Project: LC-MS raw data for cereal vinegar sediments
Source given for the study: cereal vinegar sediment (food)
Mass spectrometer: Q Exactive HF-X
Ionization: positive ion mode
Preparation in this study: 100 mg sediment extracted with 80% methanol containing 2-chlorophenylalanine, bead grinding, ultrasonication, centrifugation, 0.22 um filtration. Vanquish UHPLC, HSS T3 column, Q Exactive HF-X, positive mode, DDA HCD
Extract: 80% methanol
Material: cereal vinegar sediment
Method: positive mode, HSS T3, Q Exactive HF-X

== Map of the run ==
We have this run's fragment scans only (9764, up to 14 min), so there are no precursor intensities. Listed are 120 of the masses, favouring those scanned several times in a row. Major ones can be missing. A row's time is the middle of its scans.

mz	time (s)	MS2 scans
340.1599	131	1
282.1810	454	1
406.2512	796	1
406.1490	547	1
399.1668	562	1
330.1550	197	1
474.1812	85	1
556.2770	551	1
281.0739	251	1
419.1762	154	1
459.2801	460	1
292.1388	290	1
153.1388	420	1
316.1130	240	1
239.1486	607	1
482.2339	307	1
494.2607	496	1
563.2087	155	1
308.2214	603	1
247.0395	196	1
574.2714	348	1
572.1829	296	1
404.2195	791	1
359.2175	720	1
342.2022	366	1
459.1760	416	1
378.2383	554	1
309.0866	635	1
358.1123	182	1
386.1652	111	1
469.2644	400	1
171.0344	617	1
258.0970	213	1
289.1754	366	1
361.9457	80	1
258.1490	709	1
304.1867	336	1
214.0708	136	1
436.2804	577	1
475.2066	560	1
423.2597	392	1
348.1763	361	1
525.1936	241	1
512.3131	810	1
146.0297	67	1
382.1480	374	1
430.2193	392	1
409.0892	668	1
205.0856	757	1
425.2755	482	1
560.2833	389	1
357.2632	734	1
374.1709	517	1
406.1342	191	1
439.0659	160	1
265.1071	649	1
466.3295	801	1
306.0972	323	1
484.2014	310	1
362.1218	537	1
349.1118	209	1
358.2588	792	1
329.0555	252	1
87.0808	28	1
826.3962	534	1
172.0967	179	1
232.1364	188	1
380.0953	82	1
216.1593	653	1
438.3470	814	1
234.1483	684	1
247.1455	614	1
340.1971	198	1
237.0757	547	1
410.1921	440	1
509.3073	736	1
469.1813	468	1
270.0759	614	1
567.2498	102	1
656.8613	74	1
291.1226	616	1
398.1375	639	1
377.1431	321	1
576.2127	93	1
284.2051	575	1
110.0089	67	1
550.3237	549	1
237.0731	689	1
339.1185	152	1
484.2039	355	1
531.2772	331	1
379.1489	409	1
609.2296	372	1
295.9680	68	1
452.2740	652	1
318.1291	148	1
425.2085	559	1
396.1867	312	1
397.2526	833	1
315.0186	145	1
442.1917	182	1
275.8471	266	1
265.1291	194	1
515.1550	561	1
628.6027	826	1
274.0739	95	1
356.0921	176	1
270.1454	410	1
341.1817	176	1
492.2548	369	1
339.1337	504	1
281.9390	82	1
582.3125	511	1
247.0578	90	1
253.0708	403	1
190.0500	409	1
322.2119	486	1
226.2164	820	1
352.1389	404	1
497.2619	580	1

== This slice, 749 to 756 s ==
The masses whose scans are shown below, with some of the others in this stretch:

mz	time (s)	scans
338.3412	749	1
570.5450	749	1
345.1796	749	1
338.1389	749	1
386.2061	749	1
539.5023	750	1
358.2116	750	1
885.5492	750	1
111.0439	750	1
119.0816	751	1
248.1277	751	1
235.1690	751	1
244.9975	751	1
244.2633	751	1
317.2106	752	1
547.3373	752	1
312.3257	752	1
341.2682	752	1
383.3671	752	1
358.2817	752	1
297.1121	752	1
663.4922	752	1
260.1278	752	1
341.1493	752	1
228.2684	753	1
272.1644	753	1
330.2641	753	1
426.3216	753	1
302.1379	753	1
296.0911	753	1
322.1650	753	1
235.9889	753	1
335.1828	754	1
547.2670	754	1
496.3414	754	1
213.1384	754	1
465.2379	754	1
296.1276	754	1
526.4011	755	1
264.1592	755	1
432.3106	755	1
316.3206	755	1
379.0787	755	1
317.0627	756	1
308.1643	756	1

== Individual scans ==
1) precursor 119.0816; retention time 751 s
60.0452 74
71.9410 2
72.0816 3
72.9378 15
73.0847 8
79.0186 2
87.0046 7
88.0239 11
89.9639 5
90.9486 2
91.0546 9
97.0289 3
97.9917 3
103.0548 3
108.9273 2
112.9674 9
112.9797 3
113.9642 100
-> Ion formula probably C4H11N2O2+. This spectrum alone may not be enough to confirm it. Some main peaks are unassigned, so the spectrum may be mixed.

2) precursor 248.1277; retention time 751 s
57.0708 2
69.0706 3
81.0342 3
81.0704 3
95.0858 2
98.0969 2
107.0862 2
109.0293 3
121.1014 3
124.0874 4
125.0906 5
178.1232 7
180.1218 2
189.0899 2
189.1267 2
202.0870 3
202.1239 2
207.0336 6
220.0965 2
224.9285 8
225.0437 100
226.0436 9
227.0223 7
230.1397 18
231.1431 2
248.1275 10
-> Ion formula C14H18NO3+; adduct and structure open. A better scan would help confirm this. Some main peaks are unassigned, so the spectrum may be mixed.

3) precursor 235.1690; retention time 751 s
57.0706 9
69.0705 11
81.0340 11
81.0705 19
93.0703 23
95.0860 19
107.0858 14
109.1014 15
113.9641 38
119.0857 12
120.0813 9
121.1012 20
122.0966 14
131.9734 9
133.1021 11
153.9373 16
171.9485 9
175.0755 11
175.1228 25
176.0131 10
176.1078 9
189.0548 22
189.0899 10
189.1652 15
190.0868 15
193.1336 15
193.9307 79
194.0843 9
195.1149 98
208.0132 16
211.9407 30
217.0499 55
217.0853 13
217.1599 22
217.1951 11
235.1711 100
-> Mass differences fit H2O to 217.1599, CH2O2 to 189.1652. Ion formula C15H23O2+; adduct and structure open.

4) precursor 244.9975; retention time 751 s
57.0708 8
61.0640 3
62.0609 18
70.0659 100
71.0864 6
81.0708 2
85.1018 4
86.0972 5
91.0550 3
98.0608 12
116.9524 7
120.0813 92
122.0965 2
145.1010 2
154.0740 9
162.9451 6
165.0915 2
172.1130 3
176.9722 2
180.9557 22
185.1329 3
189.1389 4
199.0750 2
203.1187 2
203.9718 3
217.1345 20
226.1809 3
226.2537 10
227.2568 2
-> Unassigned.

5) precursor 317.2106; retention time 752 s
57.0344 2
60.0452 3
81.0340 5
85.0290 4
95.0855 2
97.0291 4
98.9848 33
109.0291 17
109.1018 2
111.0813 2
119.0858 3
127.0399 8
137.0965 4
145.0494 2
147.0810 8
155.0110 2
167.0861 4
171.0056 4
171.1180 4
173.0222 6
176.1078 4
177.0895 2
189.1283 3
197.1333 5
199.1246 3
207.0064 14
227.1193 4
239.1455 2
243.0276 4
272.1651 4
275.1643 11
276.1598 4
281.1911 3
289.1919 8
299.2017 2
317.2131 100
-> Mass differences fit C3H6 to 275.1643. Likely formula C20H28O3 ([M+H]+, ion C20H29O3+).

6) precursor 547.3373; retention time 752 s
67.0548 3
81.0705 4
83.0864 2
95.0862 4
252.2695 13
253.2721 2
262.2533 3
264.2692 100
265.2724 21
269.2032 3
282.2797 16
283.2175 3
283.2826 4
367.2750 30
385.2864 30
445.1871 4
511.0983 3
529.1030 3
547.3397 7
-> Mass differences fit C6H10O5 to 385.2864, C6H12O6 to 367.2750. Tentative formulas, best first: C30H47N2O7+ 0.44.

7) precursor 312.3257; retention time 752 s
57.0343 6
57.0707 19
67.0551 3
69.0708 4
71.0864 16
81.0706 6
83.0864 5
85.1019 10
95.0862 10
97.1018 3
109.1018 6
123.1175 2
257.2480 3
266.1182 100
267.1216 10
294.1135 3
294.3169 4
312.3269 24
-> Ion formula probably C20H42NO+. Some main peaks are unassigned, so the spectrum may be mixed.

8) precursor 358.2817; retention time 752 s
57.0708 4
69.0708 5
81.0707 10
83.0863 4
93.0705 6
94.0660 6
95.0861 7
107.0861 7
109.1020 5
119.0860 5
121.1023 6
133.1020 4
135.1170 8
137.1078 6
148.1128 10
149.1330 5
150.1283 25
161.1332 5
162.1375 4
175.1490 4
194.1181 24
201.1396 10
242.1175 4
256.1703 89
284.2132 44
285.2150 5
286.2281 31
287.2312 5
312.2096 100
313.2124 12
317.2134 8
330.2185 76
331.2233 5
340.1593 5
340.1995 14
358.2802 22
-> Small ions: 150.1283 C10H16N+, 148.1128 C10H14N+, 135.1170 C10H15+, 107.0861 C8H11+, 81.0707 C6H9+.

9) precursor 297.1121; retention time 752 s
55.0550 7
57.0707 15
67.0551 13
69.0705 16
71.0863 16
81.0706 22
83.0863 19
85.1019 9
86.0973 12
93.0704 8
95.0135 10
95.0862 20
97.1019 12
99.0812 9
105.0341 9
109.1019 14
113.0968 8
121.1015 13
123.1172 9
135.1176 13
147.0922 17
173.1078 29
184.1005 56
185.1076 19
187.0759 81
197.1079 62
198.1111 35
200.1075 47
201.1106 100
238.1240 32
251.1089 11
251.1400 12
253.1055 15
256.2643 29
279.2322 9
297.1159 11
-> Mass differences fit CH2O2 to 251.1089. Small ions: 173.1078 C11H13N2+, 147.0922 C9H11N2+, 95.0862 C7H11+, 83.0863 C6H11+, 81.0706 C6H9+.

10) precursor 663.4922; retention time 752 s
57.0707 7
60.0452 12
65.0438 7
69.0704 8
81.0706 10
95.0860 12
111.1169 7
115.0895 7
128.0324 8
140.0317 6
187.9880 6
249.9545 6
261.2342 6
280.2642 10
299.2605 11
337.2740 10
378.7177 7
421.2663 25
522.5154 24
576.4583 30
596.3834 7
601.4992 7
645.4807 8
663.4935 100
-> Ion formula probably C36H68N2NaO7+. This spectrum alone may not be enough to confirm it.
Chance of each structure for C36H68N2O7 [M+Na]+:
- 0.18 CC(C)CCCCCCCCCCCC(=O)OC(CCCCCCCCCCC(C)C)CC(=O)NCC(=O)NC(CO)C(=O)O
- 0.06 Topostin D (D640), CCCCCCCCCCCCCC(CC(=O)NCC(=O)NC(CO)C(=O)O)OC(=O)CCCCCCCCCCCC(C)C
- 0.76 not listed

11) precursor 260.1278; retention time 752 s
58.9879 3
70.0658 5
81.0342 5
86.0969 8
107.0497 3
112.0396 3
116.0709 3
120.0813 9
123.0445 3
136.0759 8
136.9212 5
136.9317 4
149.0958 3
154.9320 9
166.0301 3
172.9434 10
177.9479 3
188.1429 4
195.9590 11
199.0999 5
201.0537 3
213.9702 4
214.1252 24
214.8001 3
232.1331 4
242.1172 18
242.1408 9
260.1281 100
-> Mass differences fit CO to 232.1331. Ion formula C15H18NO3+; adduct and structure open.

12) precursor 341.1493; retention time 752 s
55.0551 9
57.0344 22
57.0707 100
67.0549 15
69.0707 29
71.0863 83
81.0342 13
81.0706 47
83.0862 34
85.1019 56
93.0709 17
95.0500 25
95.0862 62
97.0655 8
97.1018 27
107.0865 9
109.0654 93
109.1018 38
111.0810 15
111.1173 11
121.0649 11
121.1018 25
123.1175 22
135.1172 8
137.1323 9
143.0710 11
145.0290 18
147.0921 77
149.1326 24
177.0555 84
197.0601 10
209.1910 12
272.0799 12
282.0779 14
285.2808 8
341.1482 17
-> Mass differences fit C3H9N to 282.0779. Small ions: 147.0921 C9H11N2+, 109.0654 C7H9O+, 95.0862 C7H11+, 85.1019 C6H13+, 71.0863 C5H11+.

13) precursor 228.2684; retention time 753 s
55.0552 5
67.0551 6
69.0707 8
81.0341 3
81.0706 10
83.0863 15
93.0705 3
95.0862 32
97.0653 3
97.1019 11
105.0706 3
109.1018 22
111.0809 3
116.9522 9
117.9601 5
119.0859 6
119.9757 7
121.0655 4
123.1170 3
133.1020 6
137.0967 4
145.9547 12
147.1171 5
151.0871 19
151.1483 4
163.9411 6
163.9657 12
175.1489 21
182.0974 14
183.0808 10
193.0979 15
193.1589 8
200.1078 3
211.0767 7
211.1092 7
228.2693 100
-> Ion formula probably C15H34N+. A better scan would help confirm this.

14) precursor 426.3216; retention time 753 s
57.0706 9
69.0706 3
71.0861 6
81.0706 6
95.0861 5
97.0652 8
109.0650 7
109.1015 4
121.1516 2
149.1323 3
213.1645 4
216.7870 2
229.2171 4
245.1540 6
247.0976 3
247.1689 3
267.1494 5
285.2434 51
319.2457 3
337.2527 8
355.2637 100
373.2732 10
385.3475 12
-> [M+NH4]+ of C24H40O5; best candidate, uncertain: cholic acid, CC(CCC(=O)O)C1CCC2C3C(O)CC4CC(O)CCC4(C)C3CC(O)C12C. Class: Steroids and steroid derivatives.
Chance of each structure for C24H40O5 [M+NH4]+:
- 0.57 cholic acid, CC(CCC(=O)O)C1CCC2C3C(O)CC4CC(O)CCC4(C)C3CC(O)C12C
- 0.05 avicholic acid, CC(CCC(=O)O)C1C(O)CC2C3C(O)CC4CC(O)CCC4(C)C3CCC21C
- 0.04 CC(CCC(=O)O)C1C(O)CC2C3C(O)CC4CCCCC4(C)C3CC(O)C21C
- 0.04 CC(CCC(=O)O)C1CC(O)C2C3CCC4CC(O)CCC4(C)C3C(O)CC12C
- 0.04 CC(CCC(=O)O)C1CCC2C3C(O)CC4(O)CCCCC4(C)C3CC(O)C12C
- 0.26 not listed

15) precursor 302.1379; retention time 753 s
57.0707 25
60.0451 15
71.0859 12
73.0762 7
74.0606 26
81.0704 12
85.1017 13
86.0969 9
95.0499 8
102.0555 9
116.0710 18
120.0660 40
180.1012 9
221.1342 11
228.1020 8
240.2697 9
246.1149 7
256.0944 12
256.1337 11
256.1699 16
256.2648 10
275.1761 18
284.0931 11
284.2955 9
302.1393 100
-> Mass differences fit CH2O2 to 256.1337. Ion formula probably C17H20NO4+.

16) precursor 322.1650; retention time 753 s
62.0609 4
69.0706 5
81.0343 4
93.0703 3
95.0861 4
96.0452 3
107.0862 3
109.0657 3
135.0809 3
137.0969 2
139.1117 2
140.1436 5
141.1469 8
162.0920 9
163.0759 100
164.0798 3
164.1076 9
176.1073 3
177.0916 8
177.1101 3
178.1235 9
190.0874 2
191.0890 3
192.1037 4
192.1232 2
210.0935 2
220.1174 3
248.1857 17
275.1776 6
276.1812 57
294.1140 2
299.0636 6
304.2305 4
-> Small ions: 164.1076 C10H14NO+, 140.1436 C9H18N+.

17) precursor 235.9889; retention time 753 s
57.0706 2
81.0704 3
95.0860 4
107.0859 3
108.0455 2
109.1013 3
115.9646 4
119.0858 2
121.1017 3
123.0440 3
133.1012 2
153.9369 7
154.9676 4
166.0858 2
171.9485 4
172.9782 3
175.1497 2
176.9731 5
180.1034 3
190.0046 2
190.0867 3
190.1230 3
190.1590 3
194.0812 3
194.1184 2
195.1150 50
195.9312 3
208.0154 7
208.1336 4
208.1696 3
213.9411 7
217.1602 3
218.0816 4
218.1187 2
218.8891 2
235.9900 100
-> Unassigned.

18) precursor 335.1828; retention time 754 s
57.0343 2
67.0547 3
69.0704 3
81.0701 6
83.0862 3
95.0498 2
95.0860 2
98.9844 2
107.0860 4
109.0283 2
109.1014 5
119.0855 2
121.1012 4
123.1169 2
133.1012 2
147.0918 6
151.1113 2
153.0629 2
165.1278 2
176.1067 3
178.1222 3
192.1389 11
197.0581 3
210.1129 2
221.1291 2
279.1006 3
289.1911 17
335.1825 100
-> Ion formula probably C17H28NaO5+. This spectrum alone may not be enough to confirm it.

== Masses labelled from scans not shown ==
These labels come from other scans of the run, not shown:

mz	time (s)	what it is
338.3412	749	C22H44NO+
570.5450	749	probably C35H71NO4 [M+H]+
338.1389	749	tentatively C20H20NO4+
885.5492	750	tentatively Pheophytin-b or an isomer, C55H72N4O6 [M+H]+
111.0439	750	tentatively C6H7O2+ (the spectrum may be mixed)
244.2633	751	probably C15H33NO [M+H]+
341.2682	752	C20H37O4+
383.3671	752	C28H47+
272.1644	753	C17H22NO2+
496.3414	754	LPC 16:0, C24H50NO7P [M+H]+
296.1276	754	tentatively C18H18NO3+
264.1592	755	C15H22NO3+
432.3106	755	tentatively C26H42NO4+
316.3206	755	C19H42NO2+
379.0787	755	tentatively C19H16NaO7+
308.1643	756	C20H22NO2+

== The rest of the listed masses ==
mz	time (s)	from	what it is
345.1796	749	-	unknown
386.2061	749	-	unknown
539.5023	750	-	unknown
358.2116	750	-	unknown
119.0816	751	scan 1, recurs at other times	tentatively C4H11N2O2+ (the spectrum may be mixed) (perhaps background, or a peak's tail)
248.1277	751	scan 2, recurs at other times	probably C14H18NO3+ (the spectrum may be mixed) (perhaps background, or a peak's tail)
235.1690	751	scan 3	probably C15H23O2+
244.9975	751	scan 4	unknown
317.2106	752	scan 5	probably C20H28O3 [M+H]+
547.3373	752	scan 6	unknown
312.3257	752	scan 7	tentatively C20H42NO+ (the spectrum may be mixed)
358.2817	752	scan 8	unknown
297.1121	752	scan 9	unknown
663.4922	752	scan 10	tentatively C36H68N2NaO7+
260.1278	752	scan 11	probably C15H18NO3+
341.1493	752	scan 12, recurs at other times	unknown (perhaps background, or a peak's tail)
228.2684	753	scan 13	tentatively C15H34N+
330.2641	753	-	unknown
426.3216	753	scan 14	tentatively cholic acid, C24H40O5 [M+NH4]+
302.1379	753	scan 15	tentatively C17H20NO4+
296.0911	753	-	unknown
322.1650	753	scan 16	unknown
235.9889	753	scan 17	unknown
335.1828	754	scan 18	tentatively C17H28NaO5+
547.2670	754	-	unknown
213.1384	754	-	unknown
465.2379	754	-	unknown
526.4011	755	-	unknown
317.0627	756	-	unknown